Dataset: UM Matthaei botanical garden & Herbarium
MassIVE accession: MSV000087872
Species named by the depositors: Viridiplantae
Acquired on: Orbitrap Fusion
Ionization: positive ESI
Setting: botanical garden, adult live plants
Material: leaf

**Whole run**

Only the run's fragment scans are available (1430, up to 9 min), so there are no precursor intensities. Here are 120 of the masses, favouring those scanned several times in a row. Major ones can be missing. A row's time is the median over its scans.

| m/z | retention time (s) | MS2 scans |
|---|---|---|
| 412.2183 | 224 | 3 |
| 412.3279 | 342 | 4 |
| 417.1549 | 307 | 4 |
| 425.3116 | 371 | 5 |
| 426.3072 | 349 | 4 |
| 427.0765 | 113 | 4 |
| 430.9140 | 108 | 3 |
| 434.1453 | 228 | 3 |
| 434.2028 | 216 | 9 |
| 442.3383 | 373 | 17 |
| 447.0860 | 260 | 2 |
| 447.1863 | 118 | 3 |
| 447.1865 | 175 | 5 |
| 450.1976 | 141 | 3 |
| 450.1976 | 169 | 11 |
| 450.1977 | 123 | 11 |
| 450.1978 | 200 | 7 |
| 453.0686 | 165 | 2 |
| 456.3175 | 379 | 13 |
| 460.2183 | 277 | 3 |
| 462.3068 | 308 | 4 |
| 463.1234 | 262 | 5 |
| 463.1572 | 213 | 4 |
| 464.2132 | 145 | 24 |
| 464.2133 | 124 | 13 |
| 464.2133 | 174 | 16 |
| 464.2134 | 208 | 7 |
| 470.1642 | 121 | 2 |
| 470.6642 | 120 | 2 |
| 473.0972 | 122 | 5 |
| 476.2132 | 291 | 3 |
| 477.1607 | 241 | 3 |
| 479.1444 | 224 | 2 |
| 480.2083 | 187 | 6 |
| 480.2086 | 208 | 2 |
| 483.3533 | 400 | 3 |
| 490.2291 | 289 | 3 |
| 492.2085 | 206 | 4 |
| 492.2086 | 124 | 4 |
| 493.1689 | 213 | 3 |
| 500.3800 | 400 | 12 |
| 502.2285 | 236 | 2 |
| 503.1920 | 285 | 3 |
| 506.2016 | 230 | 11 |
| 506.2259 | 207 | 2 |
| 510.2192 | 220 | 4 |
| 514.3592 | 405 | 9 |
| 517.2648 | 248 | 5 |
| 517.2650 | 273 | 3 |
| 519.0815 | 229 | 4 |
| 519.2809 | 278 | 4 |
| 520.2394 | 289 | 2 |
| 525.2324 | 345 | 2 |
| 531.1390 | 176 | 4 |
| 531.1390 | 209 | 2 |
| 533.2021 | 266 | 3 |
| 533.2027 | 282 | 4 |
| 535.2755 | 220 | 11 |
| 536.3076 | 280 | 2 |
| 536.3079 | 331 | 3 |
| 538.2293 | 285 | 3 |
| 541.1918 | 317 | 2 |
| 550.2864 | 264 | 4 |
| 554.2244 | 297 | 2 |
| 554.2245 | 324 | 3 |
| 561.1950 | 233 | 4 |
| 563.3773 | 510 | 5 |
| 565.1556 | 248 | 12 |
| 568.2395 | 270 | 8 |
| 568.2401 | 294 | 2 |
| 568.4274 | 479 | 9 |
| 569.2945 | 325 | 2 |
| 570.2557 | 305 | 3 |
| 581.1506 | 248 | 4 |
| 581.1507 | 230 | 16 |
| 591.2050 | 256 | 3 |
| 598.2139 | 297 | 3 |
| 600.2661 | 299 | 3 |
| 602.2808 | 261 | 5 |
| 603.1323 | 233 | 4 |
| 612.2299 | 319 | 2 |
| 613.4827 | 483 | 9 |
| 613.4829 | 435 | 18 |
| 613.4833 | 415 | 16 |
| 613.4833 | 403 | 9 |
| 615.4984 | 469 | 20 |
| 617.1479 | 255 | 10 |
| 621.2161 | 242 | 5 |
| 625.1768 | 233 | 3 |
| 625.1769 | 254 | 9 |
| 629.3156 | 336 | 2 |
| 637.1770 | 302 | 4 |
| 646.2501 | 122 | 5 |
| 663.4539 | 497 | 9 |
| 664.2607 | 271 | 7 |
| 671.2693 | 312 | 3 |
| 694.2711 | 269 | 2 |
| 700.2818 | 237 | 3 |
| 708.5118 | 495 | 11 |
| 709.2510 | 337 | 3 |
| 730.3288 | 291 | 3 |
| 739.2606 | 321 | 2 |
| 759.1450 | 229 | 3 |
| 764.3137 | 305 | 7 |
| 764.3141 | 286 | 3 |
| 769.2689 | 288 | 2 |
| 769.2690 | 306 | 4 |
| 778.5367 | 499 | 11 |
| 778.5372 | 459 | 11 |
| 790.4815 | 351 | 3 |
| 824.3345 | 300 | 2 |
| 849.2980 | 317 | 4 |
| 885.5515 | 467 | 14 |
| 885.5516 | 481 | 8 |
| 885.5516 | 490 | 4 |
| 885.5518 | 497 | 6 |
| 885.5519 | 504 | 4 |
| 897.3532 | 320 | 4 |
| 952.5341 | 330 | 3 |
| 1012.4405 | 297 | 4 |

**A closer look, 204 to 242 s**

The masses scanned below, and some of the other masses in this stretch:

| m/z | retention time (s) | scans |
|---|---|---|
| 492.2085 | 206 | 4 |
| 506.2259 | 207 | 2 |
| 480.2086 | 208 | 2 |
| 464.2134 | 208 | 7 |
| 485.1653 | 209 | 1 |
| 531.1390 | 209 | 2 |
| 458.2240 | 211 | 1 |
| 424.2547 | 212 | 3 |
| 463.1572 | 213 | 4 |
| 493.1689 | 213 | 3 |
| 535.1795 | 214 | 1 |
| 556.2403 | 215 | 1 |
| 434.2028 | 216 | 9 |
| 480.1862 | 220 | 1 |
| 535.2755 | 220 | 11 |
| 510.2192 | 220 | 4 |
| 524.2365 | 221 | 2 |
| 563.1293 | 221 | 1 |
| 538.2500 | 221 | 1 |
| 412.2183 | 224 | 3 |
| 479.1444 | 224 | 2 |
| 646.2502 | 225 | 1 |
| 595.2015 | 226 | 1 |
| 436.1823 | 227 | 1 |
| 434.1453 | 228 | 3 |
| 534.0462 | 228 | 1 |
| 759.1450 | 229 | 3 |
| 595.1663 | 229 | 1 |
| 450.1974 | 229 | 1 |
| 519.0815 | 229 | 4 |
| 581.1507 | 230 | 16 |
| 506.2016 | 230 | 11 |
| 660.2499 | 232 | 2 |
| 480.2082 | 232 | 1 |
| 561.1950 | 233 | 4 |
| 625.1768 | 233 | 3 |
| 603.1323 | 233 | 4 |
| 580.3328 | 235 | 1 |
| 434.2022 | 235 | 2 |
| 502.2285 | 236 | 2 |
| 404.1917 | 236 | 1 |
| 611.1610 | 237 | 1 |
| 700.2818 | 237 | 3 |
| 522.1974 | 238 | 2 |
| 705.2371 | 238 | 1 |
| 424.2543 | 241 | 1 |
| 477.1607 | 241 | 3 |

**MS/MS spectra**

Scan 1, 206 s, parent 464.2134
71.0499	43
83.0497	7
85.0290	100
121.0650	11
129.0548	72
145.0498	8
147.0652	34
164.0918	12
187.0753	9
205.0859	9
Likely formula C20H30O11 ([M+NH4]+, ion C20H34NO11+). Class: Organooxygen compounds.
Ranked candidates for C20H30O11 [M+NH4]+:
8% crosatoside B, CC1OC(OC2C(OCCc3ccc(O)cc3)OC(CO)C(O)C2O)C(O)C(O)C1O
7% CC1OC(OCC2OC(Oc3ccc(CCO)cc3)C(O)C(O)C2O)C(O)C(O)C1O
5% CC1OC(OCC2OC(OCCc3ccc(O)cc3)C(O)C(O)C2O)C(O)C(O)C1O
80% other
Peak assignments:
71.0499: C4H7O+
83.0497: C5H7O+
85.0290: C4H5O2+
121.0650: C8H9O+
129.0548: C6H9O3+
145.0498: C6H9O4+
147.0652: C6H11O4+
164.0918: C6H14NO4+
187.0753: C12H11O2+
205.0859: C12H13O3+

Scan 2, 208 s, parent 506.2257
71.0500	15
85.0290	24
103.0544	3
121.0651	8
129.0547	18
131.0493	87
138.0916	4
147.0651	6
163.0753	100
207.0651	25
Likely formula C22H32O12 ([M+NH4]+, ion C22H36NO12+).
Ranked candidates for C22H32O12 [M+NH4]+:
19% COc1cc(C=CCO)ccc1OC1OC(COC2OC(C)C(O)C(O)C2O)C(O)C(O)C1O
81% other
Peak assignments:
71.0500: C4H7O+
85.0290: C4H5O2+
121.0651: C8H9O+
129.0547: C6H9O3+
131.0493: C9H7O+
147.0651: C6H11O4+
163.0753: C10H11O2+
207.0651: C11H11O4+

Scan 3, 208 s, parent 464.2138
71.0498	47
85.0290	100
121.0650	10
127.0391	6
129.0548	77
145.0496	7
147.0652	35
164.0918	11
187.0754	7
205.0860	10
Likely formula C20H30O11 ([M+NH4]+, ion C20H34NO11+).
Ranked candidates for C20H30O11 [M+NH4]+:
8% crosatoside B, CC1OC(OC2C(OCCc3ccc(O)cc3)OC(CO)C(O)C2O)C(O)C(O)C1O
7% CC1OC(OCC2OC(Oc3ccc(CCO)cc3)C(O)C(O)C2O)C(O)C(O)C1O
5% CC1OC(OCC2OC(OCCc3ccc(O)cc3)C(O)C(O)C2O)C(O)C(O)C1O
80% other
Peak assignments:
71.0498: C4H7O+
85.0290: C4H5O2+
121.0650: C8H9O+
127.0391: C6H7O3+
129.0548: C6H9O3+
145.0496: C6H9O4+
147.0652: C6H11O4+
164.0918: C6H14NO4+
187.0754: C12H11O2+
205.0860: C12H13O3+

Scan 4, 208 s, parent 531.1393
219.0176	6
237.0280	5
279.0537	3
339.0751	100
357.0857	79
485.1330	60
Neutral losses: CH2O2 to 485.1330.

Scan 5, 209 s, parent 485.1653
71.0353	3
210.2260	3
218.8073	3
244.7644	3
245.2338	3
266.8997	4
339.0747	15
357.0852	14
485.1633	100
Best ion formula, uncertain: C20H30NaO12+. This ion alone may not settle the call.

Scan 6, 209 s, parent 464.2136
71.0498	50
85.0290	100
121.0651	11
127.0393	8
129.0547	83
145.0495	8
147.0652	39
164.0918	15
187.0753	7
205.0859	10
Likely formula C20H30O11 ([M+NH4]+, ion C20H34NO11+).
Ranked candidates for C20H30O11 [M+NH4]+:
8% crosatoside B, CC1OC(OC2C(OCCc3ccc(O)cc3)OC(CO)C(O)C2O)C(O)C(O)C1O
7% CC1OC(OCC2OC(Oc3ccc(CCO)cc3)C(O)C(O)C2O)C(O)C(O)C1O
5% CC1OC(OCC2OC(OCCc3ccc(O)cc3)C(O)C(O)C2O)C(O)C(O)C1O
80% other
Peak assignments:
71.0498: C4H7O+
85.0290: C4H5O2+
121.0651: C8H9O+
127.0393: C6H7O3+
129.0547: C6H9O3+
145.0495: C6H9O4+
147.0652: C6H11O4+
164.0918: C6H14NO4+
187.0753: C12H11O2+
205.0859: C12H13O3+

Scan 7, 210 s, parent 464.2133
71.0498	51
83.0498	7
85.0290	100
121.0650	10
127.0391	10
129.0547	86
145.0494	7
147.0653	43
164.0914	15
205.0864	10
Likely formula C20H30O11 ([M+NH4]+, ion C20H34NO11+).
Ranked candidates for C20H30O11 [M+NH4]+:
8% crosatoside B, CC1OC(OC2C(OCCc3ccc(O)cc3)OC(CO)C(O)C2O)C(O)C(O)C1O
7% CC1OC(OCC2OC(Oc3ccc(CCO)cc3)C(O)C(O)C2O)C(O)C(O)C1O
5% CC1OC(OCC2OC(OCCc3ccc(O)cc3)C(O)C(O)C2O)C(O)C(O)C1O
80% other
Peak assignments:
71.0498: C4H7O+
83.0498: C5H7O+
85.0290: C4H5O2+
121.0650: C8H9O+
127.0391: C6H7O3+
129.0547: C6H9O3+
145.0494: C6H9O4+
147.0653: C6H11O4+
164.0914: C6H14NO4+
205.0864: C12H13O3+

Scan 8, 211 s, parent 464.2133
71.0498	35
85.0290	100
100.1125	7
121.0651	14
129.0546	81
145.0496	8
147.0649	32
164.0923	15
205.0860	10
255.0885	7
Likely formula C20H30O11 ([M+NH4]+, ion C20H34NO11+).
Ranked candidates for C20H30O11 [M+NH4]+:
8% crosatoside B, CC1OC(OC2C(OCCc3ccc(O)cc3)OC(CO)C(O)C2O)C(O)C(O)C1O
7% CC1OC(OCC2OC(Oc3ccc(CCO)cc3)C(O)C(O)C2O)C(O)C(O)C1O
5% CC1OC(OCC2OC(OCCc3ccc(O)cc3)C(O)C(O)C2O)C(O)C(O)C1O
80% other
Peak assignments:
71.0498: C4H7O+
85.0290: C4H5O2+
121.0651: C8H9O+
129.0546: C6H9O3+
145.0496: C6H9O4+
147.0649: C6H11O4+
164.0923: C6H14NO4+
205.0860: C12H13O3+

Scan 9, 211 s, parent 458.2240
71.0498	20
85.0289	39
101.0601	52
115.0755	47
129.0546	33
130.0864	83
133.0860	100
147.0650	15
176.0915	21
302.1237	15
Best ion formula, uncertain: C18H36NO12+.
Peak assignments:
71.0498: C4H7O+
85.0289: C4H5O2+
101.0601: C5H9O2+
115.0755: C6H11O2+
129.0546: C6H9O3+
133.0860: C6H13O3+
147.0650: C6H11O4+
176.0915: C7H14NO4+

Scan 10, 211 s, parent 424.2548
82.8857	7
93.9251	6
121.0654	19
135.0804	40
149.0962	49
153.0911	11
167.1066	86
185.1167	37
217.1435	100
Best ion formula, uncertain: C19H38NO9+. This ion alone may not settle the call.
Peak assignments:
121.0654: C8H9O+
135.0804: C9H11O+
149.0962: C10H13O+
153.0911: C9H13O2+
167.1066: C10H15O2+
185.1167: C10H17O3+
217.1435: C11H21O4+

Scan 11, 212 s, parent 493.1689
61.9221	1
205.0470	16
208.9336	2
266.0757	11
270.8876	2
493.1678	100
Best ion formula, uncertain: C22H30NaO11+.
Peak assignments:
205.0470: C9H10NaO4+
266.0757: C11H15NaO6+•
493.1678: C22H30NaO11+ (precursor)

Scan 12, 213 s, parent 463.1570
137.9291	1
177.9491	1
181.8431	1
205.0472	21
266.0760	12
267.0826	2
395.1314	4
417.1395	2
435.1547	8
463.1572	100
Tentatively COc1cc(C(O)C(CO)Oc2c(OC)cc(C(O)C(O)CO)cc2OC)ccc1O (C21H28O10, [M+Na]+). This scan alone may not settle the call.
Ranked candidates for C21H28O10 [M+Na]+:
55% COc1cc(C(O)C(CO)Oc2c(OC)cc(C(O)C(O)CO)cc2OC)ccc1O
45% other
Peak assignments:
205.0472: C9H10NaO4+
266.0760: C11H15NaO6+•
395.1314: C17H24NaO9+
463.1572: C21H28NaO10+ (precursor)

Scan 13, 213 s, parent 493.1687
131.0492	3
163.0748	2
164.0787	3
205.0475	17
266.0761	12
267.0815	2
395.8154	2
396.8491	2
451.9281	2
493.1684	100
Likely formula C22H30O11 ([M+Na]+, ion C22H30NaO11+). This scan alone may not settle the call.
Ranked candidates for C22H30O11 [M+Na]+:
16% COc1cc(C(O)C(CO)Oc2c(OC)cc(C(O)C(O)CO)cc2OC)cc(OC)c1O (in silico)
84% other
Peak assignments:
131.0492: C9H7O+
163.0748: C10H11O2+
205.0475: C9H10NaO4+
266.0761: C11H15NaO6+•
493.1684: C22H30NaO11+ (precursor)

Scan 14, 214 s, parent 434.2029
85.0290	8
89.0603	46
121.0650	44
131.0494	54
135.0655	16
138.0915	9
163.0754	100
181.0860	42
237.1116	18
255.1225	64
Tentatively COc1cc(C=CCO)ccc1OC(CO)COC1OC(CO)C(O)C(O)C1O or a related isomer (C19H28O10, [M+NH4]+).
Ranked candidates for C19H28O10 [M+NH4]+:
28% COc1cc(C=CCO)ccc1OC(CO)COC1OC(CO)C(O)C(O)C1O
13% COc1cc(C=CCOC(CO)COC2OC(CO)C(O)C(O)C2O)ccc1O
59% other
Peak assignments:
85.0290: C4H5O2+
89.0603: C4H9O2+
121.0650: C8H9O+
131.0494: C9H7O+
135.0655: C5H11O4+
163.0754: C10H11O2+
181.0860: C10H13O3+
237.1116: C13H17O4+
255.1225: C13H19O5+

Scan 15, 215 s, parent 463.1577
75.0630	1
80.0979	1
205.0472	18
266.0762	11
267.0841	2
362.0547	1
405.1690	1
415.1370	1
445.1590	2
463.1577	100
Tentatively COc1cc(C(O)C(CO)Oc2c(OC)cc(C(O)C(O)CO)cc2OC)ccc1O (C21H28O10, [M+Na]+).
Ranked candidates for C21H28O10 [M+Na]+:
60% COc1cc(C(O)C(CO)Oc2c(OC)cc(C(O)C(O)CO)cc2OC)ccc1O
40% other
Peak assignments:
205.0472: C9H10NaO4+
266.0762: C11H15NaO6+•
267.0841: C11H16NaO6+
415.1370: C20H24NaO8+
463.1577: C21H28NaO10+ (precursor)

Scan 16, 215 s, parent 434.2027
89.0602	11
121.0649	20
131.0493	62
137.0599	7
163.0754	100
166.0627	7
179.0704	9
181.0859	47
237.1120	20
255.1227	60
Tentatively COc1cc(C=CCO)ccc1OC(CO)COC1OC(CO)C(O)C(O)C1O or a related isomer (C19H28O10, [M+NH4]+).
Ranked candidates for C19H28O10 [M+NH4]+:
28% COc1cc(C=CCO)ccc1OC(CO)COC1OC(CO)C(O)C(O)C1O
13% COc1cc(C=CCOC(CO)COC2OC(CO)C(O)C(O)C2O)ccc1O
59% other
Peak assignments:
89.0602: C4H9O2+
121.0649: C8H9O+
131.0493: C9H7O+
137.0599: C8H9O2+
163.0754: C10H11O2+
179.0704: C10H11O3+
181.0859: C10H13O3+
237.1120: C13H17O4+
255.1227: C13H19O5+

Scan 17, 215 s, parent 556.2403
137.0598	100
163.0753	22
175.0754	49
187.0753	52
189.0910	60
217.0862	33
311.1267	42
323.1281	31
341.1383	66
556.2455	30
[M+NH4]+ of C26H34O12; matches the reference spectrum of COc1cc(C(O)C2COC(c3ccc(OC4OC(CO)C(O)C(O)C4O)c(OC)c3)C2CO)ccc1O. No standard was run, so an isomer is possible.
Peak assignments:
137.0598: C8H9O2+
163.0753: C10H11O2+
175.0754: C11H11O2+
187.0753: C12H11O2+
189.0910: C12H13O2+
217.0862: C13H13O3+
556.2455: C26H38NO12+ (precursor)

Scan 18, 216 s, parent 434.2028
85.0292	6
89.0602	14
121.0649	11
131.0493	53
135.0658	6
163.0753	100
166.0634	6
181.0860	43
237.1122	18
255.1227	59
Tentatively COc1cc(C=CCO)ccc1OC(CO)COC1OC(CO)C(O)C(O)C1O or a related isomer (C19H28O10, [M+NH4]+).
Ranked candidates for C19H28O10 [M+NH4]+:
28% COc1cc(C=CCO)ccc1OC(CO)COC1OC(CO)C(O)C(O)C1O
13% COc1cc(C=CCOC(CO)COC2OC(CO)C(O)C(O)C2O)ccc1O
59% other
Peak assignments:
85.0292: C4H5O2+
89.0602: C4H9O2+
121.0649: C8H9O+
131.0493: C9H7O+
135.0658: C5H11O4+
163.0753: C10H11O2+
181.0860: C10H13O3+
237.1122: C13H17O4+
255.1227: C13H19O5+

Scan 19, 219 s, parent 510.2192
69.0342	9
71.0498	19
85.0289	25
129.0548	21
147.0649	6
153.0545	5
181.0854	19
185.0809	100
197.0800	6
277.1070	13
Tentatively COc1cc(OC2OC(CO)C(O)C(O)C2OC2OC(C)C(O)C(O)C2O)cc(OC)c1OC or a related isomer (C21H32O13, [M+NH4]+).
Peak assignments:
69.0342: C4H5O+
71.0498: C4H7O+
85.0289: C4H5O2+
129.0548: C6H9O3+
147.0649: C6H11O4+
153.0545: C8H9O3+
181.0854: C10H13O3+
185.0809: C9H13O4+
197.0800: C10H13O4+
277.1070: C15H17O5+

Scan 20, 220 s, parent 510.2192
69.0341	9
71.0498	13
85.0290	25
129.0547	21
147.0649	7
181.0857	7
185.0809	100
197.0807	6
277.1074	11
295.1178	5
Tentatively COc1cc(OC2OC(CO)C(O)C(O)C2OC2OC(C)C(O)C(O)C2O)cc(OC)c1OC or a related isomer (C21H32O13, [M+NH4]+).
Peak assignments:
69.0341: C4H5O+
71.0498: C4H7O+
85.0290: C4H5O2+
129.0547: C6H9O3+
147.0649: C6H11O4+
181.0857: C10H13O3+
185.0809: C9H13O4+
197.0807: C10H13O4+
277.1074: C15H17O5+

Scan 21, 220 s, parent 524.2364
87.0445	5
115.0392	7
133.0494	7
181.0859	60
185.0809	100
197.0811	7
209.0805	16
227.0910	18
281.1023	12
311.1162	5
Likely formula C22H34O13 ([M+NH4]+, ion C22H38NO13+).
Peak assignments:
87.0445: C4H7O2+
115.0392: C5H7O3+
133.0494: C5H9O4+
181.0859: C10H13O3+
185.0809: C9H13O4+
197.0811: C10H13O4+
209.0805: C11H13O4+
227.0910: C11H15O5+
281.1023: C14H17O6+

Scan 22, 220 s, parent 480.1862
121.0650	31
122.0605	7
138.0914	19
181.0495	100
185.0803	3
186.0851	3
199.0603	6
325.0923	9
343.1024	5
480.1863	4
Likely formula C23H29NO10 ([M+H]+, ion C23H30NO10+). Class: Tannins.
Ranked candidates for C23H29NO10 [M+H]+:
22% COc1cc(C(=O)OCC2OC(Oc3ccc(CCN)cc3)C(O)C(O)C2O)cc(OC)c1O (in silico)
78% other
Peak assignments:
121.0650: C8H9O+
122.0605: C7H8NO+
138.0914: C8H12NO+
181.0495: C9H9O4+
199.0603: C9H11O5+
325.0923: C15H17O8+
343.1024: C15H19O9+
480.1863: C23H30NO10+ (precursor)

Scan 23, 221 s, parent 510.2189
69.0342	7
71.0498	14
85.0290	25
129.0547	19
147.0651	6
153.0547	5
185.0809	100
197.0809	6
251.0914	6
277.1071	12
Tentatively COc1cc(OC2OC(CO)C(O)C(O)C2OC2OC(C)C(O)C(O)C2O)cc(OC)c1OC or a related isomer (C21H32O13, [M+NH4]+).
Peak assignments:
69.0342: C4H5O+
71.0498: C4H7O+
85.0290: C4H5O2+
129.0547: C6H9O3+
147.0651: C6H11O4+
153.0547: C8H9O3+
185.0809: C9H13O4+
197.0809: C10H13O4+
251.0914: C13H15O5+
277.1071: C15H17O5+

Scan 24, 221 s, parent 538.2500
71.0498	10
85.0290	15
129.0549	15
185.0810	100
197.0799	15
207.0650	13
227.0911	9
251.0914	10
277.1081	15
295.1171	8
Likely formula C23H36O13 ([M+NH4]+, ion C23H40NO13+).
Peak assignments:
71.0498: C4H7O+
85.0290: C4H5O2+
129.0549: C6H9O3+
185.0810: C9H13O4+
207.0650: C11H11O4+
227.0911: C11H15O5+
251.0914: C13H15O5+
277.1081: C15H17O5+
295.1171: C15H19O6+

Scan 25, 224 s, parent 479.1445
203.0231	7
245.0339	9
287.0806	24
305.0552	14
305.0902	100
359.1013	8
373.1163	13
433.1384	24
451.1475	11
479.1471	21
Likely metal adduct ion.

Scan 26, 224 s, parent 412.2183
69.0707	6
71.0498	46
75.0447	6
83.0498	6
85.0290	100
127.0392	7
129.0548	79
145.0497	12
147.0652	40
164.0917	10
Likely formula C17H30O10 ([M+NH4]+, ion C17H34NO10+).
Ranked candidates for C17H30O10 [M+NH4]+:
11% C=C(C)CCOC1OC(COC2OC(C)C(O)C(O)C2O)C(O)C(O)C1O (in silico)
6% C=CC(C)(C)OC1OC(COC2OC(C)C(O)C(O)C2O)C(O)C(O)C1O
4% C=C(C)CCOC1OC(CO)C(O)C(O)C1OC1OC(C)C(O)C(O)C1O (in silico)
79% other
Peak assignments:
69.0707: C5H9+
71.0498: C4H7O+
75.0447: C3H7O2+
83.0498: C5H7O+
85.0290: C4H5O2+
127.0392: C6H7O3+
129.0548: C6H9O3+
145.0497: C6H9O4+
147.0652: C6H11O4+
164.0917: C6H14NO4+

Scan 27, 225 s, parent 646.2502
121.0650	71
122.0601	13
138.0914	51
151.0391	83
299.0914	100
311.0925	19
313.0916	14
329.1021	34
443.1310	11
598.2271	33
Likely formula C32H39NO13 ([M+H]+, ion C32H40NO13+).
Peak assignments:
121.0650: C8H9O+
122.0601: C7H8NO+
138.0914: C8H12NO+
151.0391: C8H7O3+
299.0914: C17H15O5+
311.0925: C18H15O5+
313.0916: C14H17O8+
329.1021: C18H17O6+
598.2271: C31H36NO11+

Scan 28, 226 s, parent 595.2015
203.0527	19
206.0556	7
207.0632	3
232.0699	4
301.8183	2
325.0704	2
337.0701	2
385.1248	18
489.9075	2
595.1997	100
Best ion formula, uncertain: C26H36NaO14+. This ion alone may not settle the call.
Peak assignments:
203.0527: C6H12NaO6+
206.0556: C9H11NaO4+•
207.0632: C9H12NaO4+
232.0699: C11H13NaO4+•
325.0704: C18H13O6+
385.1248: C19H22NaO7+
595.1997: C26H36NaO14+ (precursor)

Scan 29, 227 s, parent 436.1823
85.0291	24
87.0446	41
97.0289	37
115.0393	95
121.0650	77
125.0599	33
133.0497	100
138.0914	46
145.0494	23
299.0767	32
The ion is C18H30NO11+.
Peak assignments:
85.0291: C4H5O2+
87.0446: C4H7O2+
97.0289: C5H5O2+
115.0393: C5H7O3+
121.0650: C8H9O+
125.0599: C7H9O2+
133.0497: C5H9O4+
145.0494: C6H9O4+

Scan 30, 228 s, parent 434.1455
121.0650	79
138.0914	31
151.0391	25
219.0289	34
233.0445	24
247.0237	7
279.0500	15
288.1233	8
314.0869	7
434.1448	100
Best ion formula, uncertain: C21H24NO9+.
Peak assignments:
121.0650: C8H9O+
138.0914: C8H12NO+
151.0391: C8H7O3+
219.0289: C11H7O5+
233.0445: C12H9O5+
247.0237: C12H7O6+
279.0500: C13H11O7+
288.1233: C16H18NO4+
314.0869: C13H16NO8+
434.1448: C21H24NO9+ (precursor)

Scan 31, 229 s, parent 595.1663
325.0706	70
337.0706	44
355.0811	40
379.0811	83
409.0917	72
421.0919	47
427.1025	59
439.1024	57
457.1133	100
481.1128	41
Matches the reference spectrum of Vicenin 2. Formula C27H30O15, ion [M+H]+, structure O=c1cc(-c2ccc(O)cc2)oc2c(C3OC(CO)C(O)C(O)C3O)c(O)c(C3OC(CO)C(O)C(O)C3O)c(O)c12.
Peak assignments:
325.0706: C18H13O6+
337.0706: C19H13O6+
355.0811: C19H15O7+
427.1025: C22H19O9+
457.1133: C23H21O10+
481.1128: C25H21O10+

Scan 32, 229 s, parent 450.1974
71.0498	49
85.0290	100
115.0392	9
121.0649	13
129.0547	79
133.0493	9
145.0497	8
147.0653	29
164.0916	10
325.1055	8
Likely formula C19H28O11 ([M+NH4]+, ion C19H32NO11+).
Ranked candidates for C19H28O11 [M+NH4]+:
7% COc1ccc(OC2OC(CO)C(O)C(O)C2OC2OC(C)C(O)C(O)C2O)cc1
4% COc1ccc(OC2OC(COC3OC(C)C(O)C(O)C3O)C(O)C(O)C2O)cc1 (in silico)
89% other
Peak assignments:
71.0498: C4H7O+
85.0290: C4H5O2+
115.0392: C5H7O3+
121.0649: C8H9O+
129.0547: C6H9O3+
133.0493: C5H9O4+
145.0497: C6H9O4+
147.0653: C6H11O4+
164.0916: C6H14NO4+

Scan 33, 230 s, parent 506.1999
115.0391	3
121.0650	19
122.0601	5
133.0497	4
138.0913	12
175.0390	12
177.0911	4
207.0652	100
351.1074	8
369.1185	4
Ranked ion formulas (unconfirmed): C23H33NNaO10+, score 0.59; C29H32NO5S+, score 0.36. Top candidate: [M+Na]+ of C23H33NO10. Assuming C23H33NNaO10+: peaks explained: 369.1185 C17H21O9+, 351.1074 C17H19O8+, 207.0652 C11H11O4+, 177.0911 C11H13O2+, 175.0390 C10H7O3+, 138.0913 C8H12NO+, 133.0497 C5H9O4+, 122.0601 C7H8NO+, 121.0650 C8H9O+.

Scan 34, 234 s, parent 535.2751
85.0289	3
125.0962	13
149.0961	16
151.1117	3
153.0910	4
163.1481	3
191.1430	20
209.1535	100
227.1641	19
The ion is C25H43O12+.
Peak assignments:
125.0962: C8H13O+
149.0961: C10H13O+
153.0910: C9H13O2+
191.1430: C13H19O+
209.1535: C13H21O2+
227.1641: C13H23O3+

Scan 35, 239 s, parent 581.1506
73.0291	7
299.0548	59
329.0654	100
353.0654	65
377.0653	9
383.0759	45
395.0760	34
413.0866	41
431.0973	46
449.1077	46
The ion is C26H29O15+.
Peak assignments:
73.0291: C3H5O2+
299.0548: C16H11O6+
329.0654: C17H13O7+
353.0654: C19H13O7+
383.0759: C20H15O8+
413.0866: C21H17O9+
431.0973: C21H19O10+
449.1077: C21H21O11+

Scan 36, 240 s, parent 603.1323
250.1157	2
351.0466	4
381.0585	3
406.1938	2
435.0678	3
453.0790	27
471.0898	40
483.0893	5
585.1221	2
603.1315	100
Tentatively O=c1cc(-c2ccc(O)c(O)c2)oc2cc(O)c(C3OC(CO)C(O)C(O)C3OC3OCC(O)C(O)C3O)c(O)c12 or a related isomer (C26H28O15, [M+Na]+).
Peak assignments:
351.0466: C17H12NaO7+
381.0585: C18H14NaO8+
435.0678: C21H16NaO9+
453.0790: C21H18NaO10+
471.0898: C21H20NaO11+
483.0893: C22H20NaO11+
585.1221: C26H26NaO14+
603.1315: C26H28NaO15+ (precursor)

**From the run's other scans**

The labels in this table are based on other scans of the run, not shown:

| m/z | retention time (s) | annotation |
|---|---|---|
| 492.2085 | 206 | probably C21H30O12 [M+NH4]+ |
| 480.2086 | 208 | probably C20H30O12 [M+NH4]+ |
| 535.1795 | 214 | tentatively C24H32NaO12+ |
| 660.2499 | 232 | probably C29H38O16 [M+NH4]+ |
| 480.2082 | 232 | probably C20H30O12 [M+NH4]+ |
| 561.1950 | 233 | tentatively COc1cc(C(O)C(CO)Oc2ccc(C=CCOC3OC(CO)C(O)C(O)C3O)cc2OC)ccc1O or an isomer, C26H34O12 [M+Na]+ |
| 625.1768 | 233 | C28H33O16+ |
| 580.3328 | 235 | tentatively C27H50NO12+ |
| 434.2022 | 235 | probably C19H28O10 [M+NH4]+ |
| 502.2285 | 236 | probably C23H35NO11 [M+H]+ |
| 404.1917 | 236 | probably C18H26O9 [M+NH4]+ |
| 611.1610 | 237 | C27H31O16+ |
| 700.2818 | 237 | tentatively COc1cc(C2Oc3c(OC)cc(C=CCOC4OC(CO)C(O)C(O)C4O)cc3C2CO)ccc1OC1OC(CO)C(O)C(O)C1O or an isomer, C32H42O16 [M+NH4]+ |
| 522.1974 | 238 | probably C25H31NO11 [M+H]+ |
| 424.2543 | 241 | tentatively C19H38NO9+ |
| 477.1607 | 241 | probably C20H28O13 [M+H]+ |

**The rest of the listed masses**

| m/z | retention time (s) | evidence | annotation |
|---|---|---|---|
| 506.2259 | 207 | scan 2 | probably C22H32O12 [M+NH4]+ |
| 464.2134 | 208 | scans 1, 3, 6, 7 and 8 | probably C20H30O11 [M+NH4]+ |
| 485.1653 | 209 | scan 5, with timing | probably [M+Na]+ of the molecule that gives 480.2086 (C20H30O12) |
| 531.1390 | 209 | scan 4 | unassigned |
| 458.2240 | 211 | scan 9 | tentatively C18H36NO12+ |
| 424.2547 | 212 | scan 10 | tentatively C19H38NO9+ |
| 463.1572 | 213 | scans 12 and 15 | tentatively COc1cc(C(O)C(CO)Oc2c(OC)cc(C(O)C(O)CO)cc2OC)ccc1O, C21H28O10 [M+Na]+ |
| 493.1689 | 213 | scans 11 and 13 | probably C22H30O11 [M+Na]+ |
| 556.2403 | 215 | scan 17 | putatively COc1cc(C(O)C2COC(c3ccc(OC4OC(CO)C(O)C(O)C4O)c(OC)c3)C2CO)ccc1O or an isomer, C26H34O12 [M+NH4]+ |
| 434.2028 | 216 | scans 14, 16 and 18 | tentatively COc1cc(C=CCO)ccc1OC(CO)COC1OC(CO)C(O)C(O)C1O or an isomer, C19H28O10 [M+NH4]+ |
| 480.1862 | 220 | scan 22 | probably C23H29NO10 [M+H]+ |
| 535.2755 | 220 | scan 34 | C25H43O12+ |
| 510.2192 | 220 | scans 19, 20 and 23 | tentatively COc1cc(OC2OC(CO)C(O)C(O)C2OC2OC(C)C(O)C(O)C2O)cc(OC)c1OC or an isomer, C21H32O13 [M+NH4]+ |
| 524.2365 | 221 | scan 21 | probably C22H34O13 [M+NH4]+ |
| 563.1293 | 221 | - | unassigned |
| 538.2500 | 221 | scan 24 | probably C23H36O13 [M+NH4]+ |
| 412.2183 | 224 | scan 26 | probably C17H30O10 [M+NH4]+ |
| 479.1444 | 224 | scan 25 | probably a metal adduct ion |
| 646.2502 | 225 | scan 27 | probably C32H39NO13 [M+H]+ |
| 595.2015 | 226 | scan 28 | tentatively C26H36NaO14+ |
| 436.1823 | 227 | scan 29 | C18H30NO11+ |
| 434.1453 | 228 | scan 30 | tentatively C21H24NO9+ |
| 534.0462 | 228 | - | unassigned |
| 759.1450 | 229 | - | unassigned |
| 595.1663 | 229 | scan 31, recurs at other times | putatively Vicenin 2, C27H30O15 [M+H]+ (perhaps background, or a peak's tail) |
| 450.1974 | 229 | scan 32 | probably C19H28O11 [M+NH4]+ |
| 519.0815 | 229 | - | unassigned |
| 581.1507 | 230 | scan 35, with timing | probably [M+H]+ of the molecule that gives 603.1323 (C26H28O15) |
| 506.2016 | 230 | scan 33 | unassigned |
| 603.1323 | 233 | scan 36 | tentatively O=c1cc(-c2ccc(O)c(O)c2)oc2cc(O)c(C3OC(CO)C(O)C(O)C3OC3OCC(O)C(O)C3O)c(O)c12 or an isomer, C26H28O15 [M+Na]+ |
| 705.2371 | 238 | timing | probably [M+Na]+ of the molecule that gives 700.2818 (C32H42O16) |

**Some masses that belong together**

- At 208 s, 2 masses probably come from one molecule, C20H30O12: 480.2086 [M+NH4]+ and 485.1653 [M+Na]+.
- At 233 s, 2 masses probably come from one molecule, tentatively O=c1cc(-c2ccc(O)c(O)c2)oc2cc(O)c(C3OC(CO)C(O)C(O)C3OC3OCC(O)C(O)C3O)c(O)c12 or an isomer (C26H28O15): 603.1323 [M+Na]+ and 581.1507 [M+H]+.
- At 237 s, 2 masses probably come from one molecule, tentatively COc1cc(C2Oc3c(OC)cc(C=CCOC4OC(CO)C(O)C(O)C4O)cc3C2CO)ccc1OC1OC(CO)C(O)C(O)C1O or an isomer (C32H42O16): 700.2818 [M+NH4]+ and 705.2371 [M+Na]+.